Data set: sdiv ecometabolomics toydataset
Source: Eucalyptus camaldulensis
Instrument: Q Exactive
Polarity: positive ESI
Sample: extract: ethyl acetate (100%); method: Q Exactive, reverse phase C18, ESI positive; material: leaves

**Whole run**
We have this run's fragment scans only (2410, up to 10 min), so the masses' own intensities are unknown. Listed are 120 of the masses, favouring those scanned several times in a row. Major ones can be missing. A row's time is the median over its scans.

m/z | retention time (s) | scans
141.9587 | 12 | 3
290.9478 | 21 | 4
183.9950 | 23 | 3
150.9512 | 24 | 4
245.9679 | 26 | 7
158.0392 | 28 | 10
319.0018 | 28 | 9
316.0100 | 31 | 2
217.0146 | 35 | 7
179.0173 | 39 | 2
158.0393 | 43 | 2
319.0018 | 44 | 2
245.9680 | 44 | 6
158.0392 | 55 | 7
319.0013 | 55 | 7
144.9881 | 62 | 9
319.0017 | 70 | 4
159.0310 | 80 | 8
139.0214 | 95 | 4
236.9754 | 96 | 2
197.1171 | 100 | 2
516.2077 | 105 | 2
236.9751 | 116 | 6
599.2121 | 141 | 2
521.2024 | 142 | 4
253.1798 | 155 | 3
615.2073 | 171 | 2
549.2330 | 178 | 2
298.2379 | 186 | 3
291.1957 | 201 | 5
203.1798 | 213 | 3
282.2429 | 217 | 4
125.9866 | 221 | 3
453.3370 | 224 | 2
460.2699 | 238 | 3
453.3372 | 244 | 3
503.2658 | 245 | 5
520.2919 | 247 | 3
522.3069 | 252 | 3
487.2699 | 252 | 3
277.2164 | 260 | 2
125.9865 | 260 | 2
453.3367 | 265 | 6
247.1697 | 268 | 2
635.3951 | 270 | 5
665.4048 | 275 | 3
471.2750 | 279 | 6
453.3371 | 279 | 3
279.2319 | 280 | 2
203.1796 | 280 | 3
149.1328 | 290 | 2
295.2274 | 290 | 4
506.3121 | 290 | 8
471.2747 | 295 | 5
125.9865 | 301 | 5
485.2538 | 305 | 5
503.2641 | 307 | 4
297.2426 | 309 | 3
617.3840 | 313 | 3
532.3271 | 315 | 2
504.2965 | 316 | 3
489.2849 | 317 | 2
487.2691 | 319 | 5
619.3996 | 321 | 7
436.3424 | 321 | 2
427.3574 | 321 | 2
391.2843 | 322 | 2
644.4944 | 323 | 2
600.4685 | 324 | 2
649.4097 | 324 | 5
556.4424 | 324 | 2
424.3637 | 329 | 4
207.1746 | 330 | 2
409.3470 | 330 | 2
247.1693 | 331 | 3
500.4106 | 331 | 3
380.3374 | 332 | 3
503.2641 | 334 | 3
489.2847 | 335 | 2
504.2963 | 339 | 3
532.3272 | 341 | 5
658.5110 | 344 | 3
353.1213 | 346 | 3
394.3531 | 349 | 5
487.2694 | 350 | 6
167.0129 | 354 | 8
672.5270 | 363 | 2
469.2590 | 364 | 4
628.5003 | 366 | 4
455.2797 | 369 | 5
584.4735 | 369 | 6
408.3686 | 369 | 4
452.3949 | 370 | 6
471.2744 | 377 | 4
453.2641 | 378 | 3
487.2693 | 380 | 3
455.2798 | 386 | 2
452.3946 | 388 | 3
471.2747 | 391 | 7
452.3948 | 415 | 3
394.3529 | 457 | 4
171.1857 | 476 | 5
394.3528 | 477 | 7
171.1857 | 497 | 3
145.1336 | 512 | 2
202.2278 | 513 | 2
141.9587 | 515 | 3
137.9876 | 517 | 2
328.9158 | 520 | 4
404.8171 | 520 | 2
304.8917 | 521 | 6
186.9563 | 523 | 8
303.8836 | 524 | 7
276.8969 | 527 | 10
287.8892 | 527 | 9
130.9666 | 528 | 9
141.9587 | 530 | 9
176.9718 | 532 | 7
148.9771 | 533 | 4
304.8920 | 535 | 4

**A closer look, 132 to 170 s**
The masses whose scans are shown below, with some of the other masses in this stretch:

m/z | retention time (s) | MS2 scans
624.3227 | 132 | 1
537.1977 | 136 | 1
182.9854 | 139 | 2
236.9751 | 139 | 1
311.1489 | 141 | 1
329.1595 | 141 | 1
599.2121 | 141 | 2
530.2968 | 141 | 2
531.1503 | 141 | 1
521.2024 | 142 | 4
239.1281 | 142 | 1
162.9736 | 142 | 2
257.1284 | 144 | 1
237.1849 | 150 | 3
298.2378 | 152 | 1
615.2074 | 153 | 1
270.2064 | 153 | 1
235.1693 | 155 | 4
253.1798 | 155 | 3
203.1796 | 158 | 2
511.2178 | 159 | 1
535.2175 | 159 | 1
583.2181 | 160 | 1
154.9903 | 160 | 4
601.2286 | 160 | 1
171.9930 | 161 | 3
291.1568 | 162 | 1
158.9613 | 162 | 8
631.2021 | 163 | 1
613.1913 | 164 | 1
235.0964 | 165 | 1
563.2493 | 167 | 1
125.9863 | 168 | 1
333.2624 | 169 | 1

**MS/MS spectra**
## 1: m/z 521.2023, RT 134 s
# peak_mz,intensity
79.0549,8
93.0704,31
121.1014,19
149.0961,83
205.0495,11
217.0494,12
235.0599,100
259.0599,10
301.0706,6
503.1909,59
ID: Likely formula C26H32O11 ([M+H]+, ion C26H33O11+). (p = 0.99).
Peak assignments:
- m/z 503.1909 C26H31O10+ (loss of H2O)
- m/z 301.0706 C16H13O6+
- m/z 259.0599 C14H11O5+
- m/z 235.0599 C12H11O5+
- m/z 217.0494 C12H9O4+
- m/z 205.0495 C11H9O4+
- m/z 149.0961 C10H13O+
- m/z 121.1014 C9H13+
- m/z 93.0704 C7H9+
- m/z 79.0549 C6H7+
Ranked candidates for C26H32O11 [M+H]+:
- Cc1cc(=O)c2c(O)cc(O)c(C3OC(COC(=O)C4=CCC(C(C)(C)O)CC4)C(O)C(O)C3O)c2o1 (in silico) (0.19)
- other (0.81)

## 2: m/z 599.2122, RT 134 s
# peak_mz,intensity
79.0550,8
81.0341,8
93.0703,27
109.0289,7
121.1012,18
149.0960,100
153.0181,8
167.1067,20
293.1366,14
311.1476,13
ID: Ion formula probably C31H35O12+. (p = 0.86).
Peak assignments:
- m/z 167.1067 C10H15O2+
- m/z 153.0181 C7H5O4+
- m/z 149.0960 C10H13O+
- m/z 121.1012 C9H13+
- m/z 109.0289 C6H5O2+
- m/z 93.0703 C7H9+
- m/z 81.0341 C5H5O+
- m/z 79.0550 C6H7+

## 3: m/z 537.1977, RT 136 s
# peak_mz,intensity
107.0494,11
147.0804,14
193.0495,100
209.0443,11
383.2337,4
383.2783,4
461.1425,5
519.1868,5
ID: Likely formula C26H32O12 ([M+H]+, ion C26H33O12+). (p = 0.95). Class: Saccharolipids.
Peak assignments:
- m/z 519.1868 C26H31O11+ (loss of H2O)
- m/z 209.0443 C10H9O5+
- m/z 193.0495 C10H9O4+
- m/z 147.0804 C10H11O+
- m/z 107.0494 C7H7O+

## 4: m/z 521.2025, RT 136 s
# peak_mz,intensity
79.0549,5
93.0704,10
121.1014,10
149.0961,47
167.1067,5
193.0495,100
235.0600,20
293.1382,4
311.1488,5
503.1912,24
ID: Likely formula C26H32O11 ([M+H]+, ion C26H33O11+). (p = 0.96). Class: Saccharolipids.
Peak assignments:
- m/z 503.1912 C26H31O10+ (loss of H2O)
- m/z 311.1488 C16H23O6+
- m/z 293.1382 C16H21O5+
- m/z 235.0600 C12H11O5+
- m/z 193.0495 C10H9O4+
- m/z 167.1067 C10H15O2+
- m/z 149.0961 C10H13O+
- m/z 121.1014 C9H13+
- m/z 93.0704 C7H9+
- m/z 79.0549 C6H7+
Ranked candidates for C26H32O11 [M+H]+:
- cypellocarpin C, Cc1cc(=O)c2c(O)cc(OC3OC(COC(=O)C4=CCC(C(C)(C)O)CC4)C(O)C(O)C3O)cc2o1 (0.21)
- Cc1coc2cc(OC3OC(COC(=O)C4=CCC(C(C)(C)O)CC4)C(O)C(O)C3O)cc(O)c2c1=O (0.12)
- Eucamalduside A, C=CC(C)(O)CCC=C(C)C(=O)OCC1OC(Oc2cc(O)c3c(=O)cc(C)oc3c2)C(O)C(O)C1O (0.07)
- other (0.60)

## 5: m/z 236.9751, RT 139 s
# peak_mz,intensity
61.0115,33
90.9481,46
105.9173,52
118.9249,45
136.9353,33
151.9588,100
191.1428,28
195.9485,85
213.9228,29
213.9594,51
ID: Likely inorganic or metal-containing ion. (p = 0.80)

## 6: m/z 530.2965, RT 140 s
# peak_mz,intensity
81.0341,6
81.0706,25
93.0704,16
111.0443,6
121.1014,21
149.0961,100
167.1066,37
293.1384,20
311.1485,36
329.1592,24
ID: Level 2: Cuniloside | C26H40O10 | [M+NH4]+ | CC(C)(O)C1CC=C(C(=O)OCC2OC(OC(=O)C3=CCC(C(C)(C)O)CC3)C(O)C(O)C2O)CC1 Stereochemistry is not determined. Belongs to Lipids and lipid-like molecules > Saccharolipids.
Peak assignments:
- m/z 329.1592 C16H25O7+
- m/z 311.1485 C16H23O6+
- m/z 293.1384 C16H21O5+
- m/z 167.1066 C10H15O2+
- m/z 149.0961 C10H13O+
- m/z 121.1014 C9H13+
- m/z 111.0443 C6H7O2+
- m/z 93.0704 C7H9+
- m/z 81.0706 C6H9+
- m/z 81.0341 C5H5O+

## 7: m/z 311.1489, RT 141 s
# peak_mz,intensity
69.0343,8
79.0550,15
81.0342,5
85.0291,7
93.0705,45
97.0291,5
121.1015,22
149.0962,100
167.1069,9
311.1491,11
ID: Composition C16H23O6+; not identified further. (p = 1.00).
Peak assignments:
- m/z 311.1491 C16H23O6+ (precursor)
- m/z 167.1069 C10H15O2+ (loss of C6H8O4)
- m/z 149.0962 C10H13O+ (loss of C6H10O5)
- m/z 121.1015 C9H13+ (loss of C7H10O6)
- m/z 97.0291 C5H5O2+
- m/z 93.0705 C7H9+
- m/z 85.0291 C4H5O2+
- m/z 81.0342 C5H5O+
- m/z 79.0550 C6H7+
- m/z 69.0343 C4H5O+

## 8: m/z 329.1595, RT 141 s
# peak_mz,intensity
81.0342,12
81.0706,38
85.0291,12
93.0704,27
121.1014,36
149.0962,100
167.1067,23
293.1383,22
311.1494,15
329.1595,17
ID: Composition C16H25O7+; not identified further. (p = 0.99).
Peak assignments:
- m/z 329.1595 C16H25O7+ (precursor)
- m/z 311.1494 C16H23O6+ (loss of H2O)
- m/z 293.1383 C16H21O5+ (loss of 2 H2O)
- m/z 167.1067 C10H15O2+ (loss of C6H10O5)
- m/z 149.0962 C10H13O+ (loss of C6H12O6)
- m/z 121.1014 C9H13+
- m/z 93.0704 C7H9+
- m/z 85.0291 C4H5O2+
- m/z 81.0706 C6H9+
- m/z 81.0342 C5H5O+

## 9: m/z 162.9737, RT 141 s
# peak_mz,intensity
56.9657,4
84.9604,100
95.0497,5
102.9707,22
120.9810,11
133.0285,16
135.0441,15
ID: Likely calcium adduct ion: CaC3H7O3S+. (p = 0.60)

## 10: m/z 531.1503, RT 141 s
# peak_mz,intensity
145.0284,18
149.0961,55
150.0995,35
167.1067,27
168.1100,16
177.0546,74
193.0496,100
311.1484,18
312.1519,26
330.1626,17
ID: Likely formula C26H26O12 ([M+H]+, ion C26H27O12+). (p = 0.99).
Peak assignments:
- m/z 330.1626 C23H22O2+•
- m/z 312.1519 C23H20O+•
- m/z 193.0496 C10H9O4+
- m/z 177.0546 C10H9O3+
- m/z 167.1067 C10H15O2+
- m/z 149.0961 C10H13O+
- m/z 145.0284 C9H5O2+
Ranked candidates for C26H26O12 [M+H]+:
- COc1cc(C=CC(=O)OCC2OC(Oc3cc4oc(=O)ccc4cc3OC)C(O)C(O)C2O)ccc1O (0.17)
- COc1cc(C=CC(=O)OCC2OC(Oc3cc(O)c4c(=O)cc(C)oc4c3)C(O)C(O)C2O)ccc1O (in silico) (0.05)
- other (0.78)

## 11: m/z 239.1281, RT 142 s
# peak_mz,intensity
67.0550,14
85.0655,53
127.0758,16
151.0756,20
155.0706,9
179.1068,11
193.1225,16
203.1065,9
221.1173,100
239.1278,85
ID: Likely formula C13H18O4 ([M+H]+, ion C13H19O4+). (p = 0.91).
Peak assignments:
- m/z 239.1278 C13H19O4+ (precursor)
- m/z 221.1173 C13H17O3+ (loss of H2O)
- m/z 203.1065 C13H15O2+ (loss of 2 H2O)
- m/z 193.1225 C12H17O2+ (loss of CH2O2)
- m/z 179.1068 C11H15O2+ (loss of C2H4O2)
- m/z 155.0706 C8H11O3+ (loss of C5H8O)
- m/z 151.0756 C9H11O2+ (loss of C4H8O2)
- m/z 127.0758 C7H11O2+ (loss of C6H8O2)
- m/z 85.0655 C5H9O+ (loss of C8H10O3)
- m/z 67.0550 C5H7+ (loss of C8H12O4)
Ranked candidates for C13H18O4 [M+H]+:
- CCC(C)C(=O)C1=C(O)C(C)=C(O)C(C)C1=O (in silico) (0.14)
- Aspidinol D, CCC(C)C(=O)c1c(O)cc(OC)c(C)c1O (0.13)
- CCC(C)C(=O)c1c(OC)cc(O)c(C)c1O (0.06)
- Fraginol, CCCC(=O)C1=C(O)C(C)(C)C(O)=C(C)C1=O (0.04)
- other (0.63)

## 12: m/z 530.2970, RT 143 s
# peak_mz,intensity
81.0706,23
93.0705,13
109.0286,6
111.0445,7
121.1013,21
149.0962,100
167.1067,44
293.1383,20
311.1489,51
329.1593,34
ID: C26H40O10, seen as [M+NH4]+. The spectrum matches Cuniloside, CC(C)(O)C1CC=C(C(=O)OCC2OC(OC(=O)C3=CCC(C(C)(C)O)CC3)C(O)C(O)C2O)CC1 (MSI level 2). Regioisomers cannot be ruled out by MS2. Belongs to Lipids and lipid-like molecules / Saccharolipids.
Peak assignments:
- m/z 329.1593 C16H25O7+
- m/z 311.1489 C16H23O6+
- m/z 293.1383 C16H21O5+
- m/z 167.1067 C10H15O2+
- m/z 149.0962 C10H13O+
- m/z 121.1013 C9H13+
- m/z 111.0445 C6H7O2+
- m/z 109.0286 C6H5O2+
- m/z 93.0705 C7H9+
- m/z 81.0706 C6H9+

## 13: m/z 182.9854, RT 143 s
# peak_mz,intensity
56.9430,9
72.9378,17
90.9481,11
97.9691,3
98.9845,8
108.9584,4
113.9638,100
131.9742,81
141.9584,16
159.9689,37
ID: Likely inorganic or metal-containing ion. (p = 0.80)

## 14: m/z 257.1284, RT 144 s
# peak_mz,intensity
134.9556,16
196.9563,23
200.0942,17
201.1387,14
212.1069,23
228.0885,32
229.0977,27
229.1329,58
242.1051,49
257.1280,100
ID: Composition C15H17N2O2+; not identified further.

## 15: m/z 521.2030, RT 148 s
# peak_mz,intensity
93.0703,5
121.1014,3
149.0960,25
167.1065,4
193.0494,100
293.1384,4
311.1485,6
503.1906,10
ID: Likely formula C26H32O11 ([M+H]+, ion C26H33O11+). (p = 0.96). Class: Saccharolipids.
Peak assignments:
- m/z 503.1906 C26H31O10+ (loss of H2O)
- m/z 311.1485 C16H23O6+
- m/z 293.1384 C16H21O5+
- m/z 193.0494 C10H9O4+
- m/z 167.1065 C10H15O2+
- m/z 149.0960 C10H13O+
- m/z 93.0703 C7H9+
Ranked candidates for C26H32O11 [M+H]+:
- cypellocarpin C, Cc1cc(=O)c2c(O)cc(OC3OC(COC(=O)C4=CCC(C(C)(C)O)CC4)C(O)C(O)C3O)cc2o1 (0.21)
- Cc1coc2cc(OC3OC(COC(=O)C4=CCC(C(C)(C)O)CC4)C(O)C(O)C3O)cc(O)c2c1=O (0.12)
- Eucamalduside A, C=CC(C)(O)CCC=C(C)C(=O)OCC1OC(Oc2cc(O)c3c(=O)cc(C)oc3c2)C(O)C(O)C1O (0.07)
- other (0.60)

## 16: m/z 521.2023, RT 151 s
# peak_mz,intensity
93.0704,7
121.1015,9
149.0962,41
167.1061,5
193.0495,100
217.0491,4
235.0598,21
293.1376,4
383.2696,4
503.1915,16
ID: Likely formula C26H32O11 ([M+H]+, ion C26H33O11+). (p = 0.96). Class: Saccharolipids.
Peak assignments:
- m/z 503.1915 C26H31O10+ (loss of H2O)
- m/z 235.0598 C12H11O5+
- m/z 217.0491 C12H9O4+
- m/z 193.0495 C10H9O4+
- m/z 167.1061 C10H15O2+
- m/z 149.0962 C10H13O+
- m/z 121.1015 C9H13+
- m/z 93.0704 C7H9+
Ranked candidates for C26H32O11 [M+H]+:
- cypellocarpin C, Cc1cc(=O)c2c(O)cc(OC3OC(COC(=O)C4=CCC(C(C)(C)O)CC4)C(O)C(O)C3O)cc2o1 (0.21)
- Cc1coc2cc(OC3OC(COC(=O)C4=CCC(C(C)(C)O)CC4)C(O)C(O)C3O)cc(O)c2c1=O (0.12)
- Eucamalduside A, C=CC(C)(O)CCC=C(C)C(=O)OCC1OC(Oc2cc(O)c3c(=O)cc(C)oc3c2)C(O)C(O)C1O (0.07)
- other (0.60)

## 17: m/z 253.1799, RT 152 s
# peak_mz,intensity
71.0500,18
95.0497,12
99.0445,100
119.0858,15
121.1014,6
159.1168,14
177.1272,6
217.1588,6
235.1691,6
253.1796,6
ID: Composition C15H25O3+; not identified further. (p = 1.00).
Peak assignments:
- m/z 253.1796 C15H25O3+ (precursor)
- m/z 235.1691 C15H23O2+ (loss of H2O)
- m/z 217.1588 C15H21O+ (loss of 2 H2O)
- m/z 177.1272 C12H17O+ (loss of C3H8O2)
- m/z 159.1168 C12H15+
- m/z 121.1014 C9H13+ (loss of C6H12O3)
- m/z 119.0858 C9H11+ (loss of C6H14O3)
- m/z 99.0445 C5H7O2+ (loss of C10H18O)
- m/z 95.0497 C6H7O+ (loss of C9H18O2)
- m/z 71.0500 C4H7O+ (loss of C11H18O2)

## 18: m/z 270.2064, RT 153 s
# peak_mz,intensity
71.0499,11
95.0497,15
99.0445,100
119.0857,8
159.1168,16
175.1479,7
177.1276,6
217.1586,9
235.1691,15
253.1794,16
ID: Composition C15H28NO3+; not identified further. (p = 0.98).
Peak assignments:
- m/z 253.1794 C15H25O3+ (loss of NH3)
- m/z 235.1691 C15H23O2+ (loss of H2O + NH3)
- m/z 217.1586 C15H21O+ (loss of 2 H2O + NH3)
- m/z 177.1276 C12H17O+
- m/z 175.1479 C13H19+
- m/z 159.1168 C12H15+
- m/z 119.0857 C9H11+
- m/z 99.0445 C5H7O2+ (loss of C10H21NO)
- m/z 95.0497 C6H7O+ (loss of C9H21NO2)
- m/z 71.0499 C4H7O+ (loss of C11H21NO2)

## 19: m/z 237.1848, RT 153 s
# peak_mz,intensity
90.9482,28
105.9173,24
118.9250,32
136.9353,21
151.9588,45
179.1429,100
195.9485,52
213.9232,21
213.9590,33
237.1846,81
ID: Likely formula C15H24O2 ([M+H]+, ion C15H25O2+).

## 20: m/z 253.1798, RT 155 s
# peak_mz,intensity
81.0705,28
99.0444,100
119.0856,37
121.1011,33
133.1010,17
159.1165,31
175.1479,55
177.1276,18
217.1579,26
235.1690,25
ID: Composition C15H25O3+; not identified further. (p = 1.00).
Peak assignments:
- m/z 235.1690 C15H23O2+ (loss of H2O)
- m/z 177.1276 C12H17O+ (loss of C3H8O2)
- m/z 175.1479 C13H19+ (loss of C2H6O3)
- m/z 159.1165 C12H15+
- m/z 133.1010 C10H13+ (loss of C5H12O3)
- m/z 121.1011 C9H13+ (loss of C6H12O3)
- m/z 119.0856 C9H11+ (loss of C6H14O3)
- m/z 99.0444 C5H7O2+ (loss of C10H18O)
- m/z 81.0705 C6H9+ (loss of C9H16O3)

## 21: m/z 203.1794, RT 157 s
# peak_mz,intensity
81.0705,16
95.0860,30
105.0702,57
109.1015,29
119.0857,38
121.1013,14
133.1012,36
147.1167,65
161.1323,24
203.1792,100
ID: Composition C15H23+; not identified further. (p = 1.00).
Peak assignments:
- m/z 203.1792 C15H23+ (precursor)
- m/z 161.1323 C12H17+ (loss of C3H6)
- m/z 147.1167 C11H15+ (loss of C4H8)
- m/z 133.1012 C10H13+ (loss of C5H10)
- m/z 121.1013 C9H13+ (loss of C6H10)
- m/z 119.0857 C9H11+ (loss of C6H12)
- m/z 109.1015 C8H13+ (loss of C7H10)
- m/z 105.0702 C8H9+ (loss of C7H14)
- m/z 95.0860 C7H11+ (loss of C8H12)
- m/z 81.0705 C6H9+ (loss of C9H14)

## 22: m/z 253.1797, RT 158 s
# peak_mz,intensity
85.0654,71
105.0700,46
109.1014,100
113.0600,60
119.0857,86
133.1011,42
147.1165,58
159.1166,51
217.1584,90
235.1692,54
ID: Likely formula C15H24O3 ([M+H]+, ion C15H25O3+). (p = 0.73).
Peak assignments:
- m/z 235.1692 C15H23O2+ (loss of H2O)
- m/z 217.1584 C15H21O+ (loss of 2 H2O)
- m/z 159.1166 C12H15+
- m/z 147.1165 C11H15+ (loss of C4H10O3)
- m/z 133.1011 C10H13+ (loss of C5H12O3)
- m/z 119.0857 C9H11+ (loss of C6H14O3)
- m/z 113.0600 C6H9O2+ (loss of C9H16O)
- m/z 109.1014 C8H13+ (loss of C7H12O3)
- m/z 105.0700 C8H9+ (loss of C7H16O3)
- m/z 85.0654 C5H9O+ (loss of C10H16O2)

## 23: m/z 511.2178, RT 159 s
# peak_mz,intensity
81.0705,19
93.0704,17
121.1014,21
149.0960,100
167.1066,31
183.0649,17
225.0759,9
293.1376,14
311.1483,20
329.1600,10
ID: Likely formula C25H34O11 ([M+H]+, ion C25H35O11+). (p = 0.82). Class: Saccharolipids.
Peak assignments:
- m/z 329.1600 C16H25O7+ (loss of C9H10O4)
- m/z 311.1483 C16H23O6+
- m/z 293.1376 C16H21O5+
- m/z 225.0759 C11H13O5+
- m/z 183.0649 C9H11O4+
- m/z 167.1066 C10H15O2+
- m/z 149.0960 C10H13O+
- m/z 121.1014 C9H13+
- m/z 93.0704 C7H9+
- m/z 81.0705 C6H9+

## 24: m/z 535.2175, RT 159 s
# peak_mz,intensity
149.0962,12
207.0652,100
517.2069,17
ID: [M+H]+ of C27H34O11; a weak lead is Cc1cc(=O)c2c(O)cc(OC3OC(COC(=O)C4=CCC(C(C)(C)O)CC4)C(O)C(O)C3O)c(C)c2o1 or something close to it. (p = 0.65). Class: Saccharolipids.
Peak assignments:
- m/z 517.2069 C27H33O10+ (loss of H2O)
- m/z 207.0652 C11H11O4+
- m/z 149.0962 C10H13O+

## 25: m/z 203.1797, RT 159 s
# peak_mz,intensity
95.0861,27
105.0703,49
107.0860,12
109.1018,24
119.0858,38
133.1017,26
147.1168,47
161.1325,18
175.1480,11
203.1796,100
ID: Composition C15H23+; not identified further. (p = 1.00).
Peak assignments:
- m/z 203.1796 C15H23+ (precursor)
- m/z 175.1480 C13H19+ (loss of C2H4)
- m/z 161.1325 C12H17+ (loss of C3H6)
- m/z 147.1168 C11H15+ (loss of C4H8)
- m/z 133.1017 C10H13+ (loss of C5H10)
- m/z 119.0858 C9H11+ (loss of C6H12)
- m/z 109.1018 C8H13+ (loss of C7H10)
- m/z 107.0860 C8H11+ (loss of C7H12)
- m/z 105.0703 C8H9+ (loss of C7H14)
- m/z 95.0861 C7H11+ (loss of C8H12)

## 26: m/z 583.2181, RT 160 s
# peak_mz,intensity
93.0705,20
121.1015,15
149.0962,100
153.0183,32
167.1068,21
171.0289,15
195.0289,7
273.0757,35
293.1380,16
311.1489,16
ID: Ion formula probably C31H35O11+. Another ion of the same compound would help confirm this. (p = 0.74).
Peak assignments:
- m/z 311.1489 C16H23O6+
- m/z 293.1380 C16H21O5+
- m/z 273.0757 C15H13O5+
- m/z 195.0289 C9H7O5+
- m/z 171.0289 C7H7O5+
- m/z 167.1068 C10H15O2+
- m/z 153.0183 C7H5O4+
- m/z 149.0962 C10H13O+
- m/z 121.1015 C9H13+
- m/z 93.0705 C7H9+

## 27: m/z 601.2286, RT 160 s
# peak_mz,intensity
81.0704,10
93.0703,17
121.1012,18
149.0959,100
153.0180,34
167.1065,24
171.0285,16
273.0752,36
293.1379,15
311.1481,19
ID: Ion formula probably C31H37O12+. (p = 0.76).
Peak assignments:
- m/z 293.1379 C16H21O5+
- m/z 273.0752 C15H13O5+
- m/z 171.0285 C7H7O5+
- m/z 167.1065 C10H15O2+
- m/z 153.0180 C7H5O4+
- m/z 149.0959 C10H13O+
- m/z 121.1012 C9H13+
- m/z 93.0703 C7H9+
- m/z 81.0704 C6H9+
Ranked candidates for C31H36O12 [M+H]+:
- Decipinin A, CCCC=CC=CC=CC(=O)OC1C2=CC(=O)C(C)(OC(C)=O)C(=O)C2=COC12OC(C)CCC2OC(=O)CCC(=O)O (0.15)
- other (0.85)

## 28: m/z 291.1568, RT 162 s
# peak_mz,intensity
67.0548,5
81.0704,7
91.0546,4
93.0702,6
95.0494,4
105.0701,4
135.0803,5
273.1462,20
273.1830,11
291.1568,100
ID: Ion formula probably C15H24NaO4+. (p = 0.89).
Peak assignments:
- m/z 291.1568 C15H24NaO4+ (precursor)
- m/z 273.1462 C15H22NaO3+ (loss of H2O)
- m/z 135.0803 C9H11O+ (loss of C6H13NaO3)
- m/z 105.0701 C8H9+ (loss of C7H15NaO4)
- m/z 95.0494 C6H7O+ (loss of C9H17NaO3)
- m/z 93.0702 C7H9+ (loss of C8H15NaO4)
- m/z 91.0546 C7H7+
- m/z 81.0704 C6H9+
- m/z 67.0548 C5H7+

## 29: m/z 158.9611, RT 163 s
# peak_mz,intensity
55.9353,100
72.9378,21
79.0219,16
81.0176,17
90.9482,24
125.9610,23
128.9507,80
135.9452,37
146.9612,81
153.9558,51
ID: Likely inorganic or metal-containing ion. (p = 0.80)

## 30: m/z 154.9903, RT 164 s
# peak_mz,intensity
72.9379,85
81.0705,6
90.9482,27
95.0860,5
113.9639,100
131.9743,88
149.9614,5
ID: Likely inorganic or metal-containing ion. (p = 0.80)

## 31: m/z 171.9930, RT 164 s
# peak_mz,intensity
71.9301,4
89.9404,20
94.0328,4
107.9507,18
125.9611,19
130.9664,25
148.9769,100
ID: Likely inorganic or metal-containing ion. (p = 0.80)

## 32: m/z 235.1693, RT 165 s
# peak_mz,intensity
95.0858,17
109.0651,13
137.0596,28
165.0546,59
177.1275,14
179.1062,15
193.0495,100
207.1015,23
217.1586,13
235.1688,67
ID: Composition C15H23O2+; not identified further.

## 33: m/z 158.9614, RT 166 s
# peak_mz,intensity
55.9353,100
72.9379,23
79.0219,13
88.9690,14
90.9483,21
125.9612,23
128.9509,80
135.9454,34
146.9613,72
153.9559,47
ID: Likely salt cluster ion. (p = 0.80)

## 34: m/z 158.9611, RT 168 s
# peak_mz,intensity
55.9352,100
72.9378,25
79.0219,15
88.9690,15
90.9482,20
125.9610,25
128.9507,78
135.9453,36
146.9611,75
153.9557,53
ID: Likely inorganic or metal-containing ion. (p = 0.80)

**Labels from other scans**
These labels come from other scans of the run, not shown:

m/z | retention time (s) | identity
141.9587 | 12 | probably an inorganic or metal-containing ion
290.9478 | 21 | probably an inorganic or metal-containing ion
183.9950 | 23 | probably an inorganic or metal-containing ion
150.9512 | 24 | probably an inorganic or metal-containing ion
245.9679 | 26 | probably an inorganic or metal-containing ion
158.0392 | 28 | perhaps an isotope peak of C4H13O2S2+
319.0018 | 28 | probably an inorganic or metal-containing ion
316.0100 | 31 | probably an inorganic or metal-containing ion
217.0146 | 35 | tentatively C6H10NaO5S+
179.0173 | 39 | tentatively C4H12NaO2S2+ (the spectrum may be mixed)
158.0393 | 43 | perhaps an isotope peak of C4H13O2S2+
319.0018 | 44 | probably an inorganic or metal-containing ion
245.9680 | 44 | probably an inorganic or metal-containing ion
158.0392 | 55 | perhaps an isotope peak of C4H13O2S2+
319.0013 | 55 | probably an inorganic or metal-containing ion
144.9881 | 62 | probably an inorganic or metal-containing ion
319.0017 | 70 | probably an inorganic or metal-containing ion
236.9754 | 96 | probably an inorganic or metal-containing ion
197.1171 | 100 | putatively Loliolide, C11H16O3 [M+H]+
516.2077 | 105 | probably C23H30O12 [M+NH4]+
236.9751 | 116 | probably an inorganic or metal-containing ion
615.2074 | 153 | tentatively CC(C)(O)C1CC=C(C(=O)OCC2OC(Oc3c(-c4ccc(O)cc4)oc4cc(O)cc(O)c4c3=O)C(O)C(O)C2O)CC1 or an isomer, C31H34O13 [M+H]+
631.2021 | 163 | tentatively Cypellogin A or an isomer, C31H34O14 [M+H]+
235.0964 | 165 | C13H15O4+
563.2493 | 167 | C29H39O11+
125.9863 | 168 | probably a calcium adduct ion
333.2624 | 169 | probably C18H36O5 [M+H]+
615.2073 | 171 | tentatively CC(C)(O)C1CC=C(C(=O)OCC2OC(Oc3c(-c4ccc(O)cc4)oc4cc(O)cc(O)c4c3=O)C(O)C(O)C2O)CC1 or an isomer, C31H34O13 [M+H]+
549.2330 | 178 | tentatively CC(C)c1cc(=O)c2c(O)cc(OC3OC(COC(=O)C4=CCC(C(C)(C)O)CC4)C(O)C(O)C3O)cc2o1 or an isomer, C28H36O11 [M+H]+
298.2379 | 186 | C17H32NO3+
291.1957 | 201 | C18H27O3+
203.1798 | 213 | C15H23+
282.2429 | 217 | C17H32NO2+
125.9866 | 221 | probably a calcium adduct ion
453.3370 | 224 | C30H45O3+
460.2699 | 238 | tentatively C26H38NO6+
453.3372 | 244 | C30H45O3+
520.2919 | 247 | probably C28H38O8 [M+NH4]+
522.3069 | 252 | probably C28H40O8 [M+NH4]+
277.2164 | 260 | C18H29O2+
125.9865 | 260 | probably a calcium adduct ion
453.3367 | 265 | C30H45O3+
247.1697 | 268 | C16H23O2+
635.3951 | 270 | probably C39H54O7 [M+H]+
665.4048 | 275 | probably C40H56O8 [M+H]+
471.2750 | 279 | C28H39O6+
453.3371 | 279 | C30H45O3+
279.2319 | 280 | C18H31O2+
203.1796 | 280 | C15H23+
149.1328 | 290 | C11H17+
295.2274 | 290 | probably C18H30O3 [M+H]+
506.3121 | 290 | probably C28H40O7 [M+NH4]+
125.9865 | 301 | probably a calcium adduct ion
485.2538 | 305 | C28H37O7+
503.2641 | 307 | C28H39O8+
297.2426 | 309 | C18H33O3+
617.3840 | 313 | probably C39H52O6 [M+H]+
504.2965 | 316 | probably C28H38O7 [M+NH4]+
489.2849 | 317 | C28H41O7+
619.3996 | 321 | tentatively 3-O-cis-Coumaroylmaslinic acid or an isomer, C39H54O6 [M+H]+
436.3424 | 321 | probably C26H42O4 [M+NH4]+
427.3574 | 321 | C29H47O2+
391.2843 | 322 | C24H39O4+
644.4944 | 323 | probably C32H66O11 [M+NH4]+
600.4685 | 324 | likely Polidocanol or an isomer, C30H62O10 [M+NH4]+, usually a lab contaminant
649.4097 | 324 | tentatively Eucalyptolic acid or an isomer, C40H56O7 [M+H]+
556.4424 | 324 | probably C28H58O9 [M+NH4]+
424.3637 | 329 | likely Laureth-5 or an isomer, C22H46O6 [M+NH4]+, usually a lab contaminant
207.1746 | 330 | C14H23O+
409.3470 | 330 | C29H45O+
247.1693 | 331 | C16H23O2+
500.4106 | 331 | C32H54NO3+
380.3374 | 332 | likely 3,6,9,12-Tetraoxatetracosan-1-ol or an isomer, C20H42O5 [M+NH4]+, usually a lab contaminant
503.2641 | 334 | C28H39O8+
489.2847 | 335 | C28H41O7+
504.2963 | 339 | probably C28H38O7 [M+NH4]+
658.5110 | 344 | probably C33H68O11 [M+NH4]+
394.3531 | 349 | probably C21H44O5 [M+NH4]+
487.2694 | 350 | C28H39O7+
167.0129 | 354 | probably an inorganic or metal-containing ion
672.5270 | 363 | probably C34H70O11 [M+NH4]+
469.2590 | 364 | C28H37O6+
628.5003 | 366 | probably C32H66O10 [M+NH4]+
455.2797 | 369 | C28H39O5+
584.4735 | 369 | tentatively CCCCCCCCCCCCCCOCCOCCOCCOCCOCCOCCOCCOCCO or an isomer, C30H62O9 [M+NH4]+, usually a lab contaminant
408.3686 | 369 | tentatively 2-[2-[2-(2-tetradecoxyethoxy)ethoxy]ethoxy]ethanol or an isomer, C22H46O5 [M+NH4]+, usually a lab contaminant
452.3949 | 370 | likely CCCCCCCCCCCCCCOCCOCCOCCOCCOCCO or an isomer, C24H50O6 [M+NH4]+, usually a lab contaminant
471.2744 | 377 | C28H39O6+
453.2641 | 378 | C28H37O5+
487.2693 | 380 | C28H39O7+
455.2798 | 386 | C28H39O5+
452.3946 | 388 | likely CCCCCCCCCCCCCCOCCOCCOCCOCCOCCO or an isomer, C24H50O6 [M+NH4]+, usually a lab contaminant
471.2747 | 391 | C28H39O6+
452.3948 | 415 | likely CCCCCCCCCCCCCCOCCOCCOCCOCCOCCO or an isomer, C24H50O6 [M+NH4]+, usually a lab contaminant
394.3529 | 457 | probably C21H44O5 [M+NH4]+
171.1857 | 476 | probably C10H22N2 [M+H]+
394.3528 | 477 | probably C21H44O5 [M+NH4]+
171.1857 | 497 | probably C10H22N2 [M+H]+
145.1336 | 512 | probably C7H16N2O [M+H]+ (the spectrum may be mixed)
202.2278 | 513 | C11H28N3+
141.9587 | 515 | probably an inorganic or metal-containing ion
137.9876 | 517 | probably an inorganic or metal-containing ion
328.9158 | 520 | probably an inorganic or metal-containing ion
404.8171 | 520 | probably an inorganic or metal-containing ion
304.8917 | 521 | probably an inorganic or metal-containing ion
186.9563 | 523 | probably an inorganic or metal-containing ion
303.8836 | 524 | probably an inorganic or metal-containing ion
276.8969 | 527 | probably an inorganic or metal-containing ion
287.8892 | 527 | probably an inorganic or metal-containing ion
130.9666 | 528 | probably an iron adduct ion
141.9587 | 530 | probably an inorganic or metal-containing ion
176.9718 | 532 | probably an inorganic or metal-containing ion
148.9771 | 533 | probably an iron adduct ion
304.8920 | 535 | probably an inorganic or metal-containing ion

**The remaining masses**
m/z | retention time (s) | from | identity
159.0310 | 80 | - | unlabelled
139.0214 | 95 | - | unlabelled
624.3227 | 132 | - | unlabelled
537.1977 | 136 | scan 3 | probably C26H32O12 [M+H]+
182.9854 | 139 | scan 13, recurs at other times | probably an inorganic or metal-containing ion (perhaps background, or a peak's tail)
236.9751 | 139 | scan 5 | probably an inorganic or metal-containing ion
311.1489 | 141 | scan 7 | C16H23O6+
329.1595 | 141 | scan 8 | C16H25O7+
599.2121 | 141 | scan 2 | tentatively C31H35O12+
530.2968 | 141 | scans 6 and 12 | putatively Cuniloside or an isomer, C26H40O10 [M+NH4]+
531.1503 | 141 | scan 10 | probably C26H26O12 [M+H]+
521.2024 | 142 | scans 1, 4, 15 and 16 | probably C26H32O11 [M+H]+
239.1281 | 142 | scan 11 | probably C13H18O4 [M+H]+
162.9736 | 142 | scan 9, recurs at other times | probably a calcium adduct ion (perhaps background, or a peak's tail)
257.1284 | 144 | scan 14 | probably C15H17N2O2+
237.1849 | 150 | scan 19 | probably C15H24O2 [M+H]+
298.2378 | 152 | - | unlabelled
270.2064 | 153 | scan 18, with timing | probably [M+NH4]+ of the molecule that gives 253.1798 (C15H24O3)
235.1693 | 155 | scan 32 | probably C15H23O2+
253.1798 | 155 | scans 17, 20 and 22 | probably C15H24O3 [M+H]+
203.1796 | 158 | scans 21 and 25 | C15H23+
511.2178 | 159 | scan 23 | probably C25H34O11 [M+H]+
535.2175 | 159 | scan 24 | tentatively Cc1cc(=O)c2c(O)cc(OC3OC(COC(=O)C4=CCC(C(C)(C)O)CC4)C(O)C(O)C3O)c(C)c2o1 or an isomer, C27H34O11 [M+H]+
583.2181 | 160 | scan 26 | tentatively C31H35O11+
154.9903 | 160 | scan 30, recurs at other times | probably an inorganic or metal-containing ion (perhaps background, or a peak's tail)
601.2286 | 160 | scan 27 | tentatively C31H37O12+
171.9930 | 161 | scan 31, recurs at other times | probably an inorganic or metal-containing ion (perhaps background, or a peak's tail)
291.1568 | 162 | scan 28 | tentatively C15H24NaO4+
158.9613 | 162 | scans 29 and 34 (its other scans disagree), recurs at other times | probably an inorganic or metal-containing ion (perhaps background, or a peak's tail)
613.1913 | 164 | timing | probably [M+H-H2O]+ of the molecule that gives 631.2021 (tentatively Cypellogin A or an isomer)
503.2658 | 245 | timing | probably [M+H]+ of the molecule that gives 520.2919 (C28H38O8)
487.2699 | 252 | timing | probably [M+H-H2O]+ of the molecule that gives 522.3069 (C28H40O8)
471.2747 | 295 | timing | probably [M+H-H2O]+ of the molecule that gives 506.3121 (C28H40O7)
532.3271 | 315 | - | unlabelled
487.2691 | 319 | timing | probably [M+H]+ of the molecule that gives 504.2965 (C28H38O7)
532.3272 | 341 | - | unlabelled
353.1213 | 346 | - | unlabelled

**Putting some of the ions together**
- At 155 s, 2 masses probably come from one molecule, C15H24O3: 253.1798 [M+H]+ and 270.2064 [M+NH4]+.
- At 163 s, 2 masses probably come from one molecule, tentatively Cypellogin A or an isomer (C31H34O14): 631.2021 [M+H]+ and 613.1913 [M+H-H2O]+.
- At 247 s, 2 masses probably come from one molecule, C28H38O8: 520.2919 [M+NH4]+ and 503.2658 [M+H]+.
- At 252 s, 2 masses probably come from one molecule, C28H40O8: 522.3069 [M+NH4]+ and 487.2699 [M+H-H2O]+.
- At 290 s, 2 masses probably come from one molecule, C28H40O7: 506.3121 [M+NH4]+ and 471.2747 [M+H-H2O]+.
- At 316 s, 2 masses probably come from one molecule, C28H38O7: 504.2965 [M+NH4]+ and 487.2691 [M+H]+.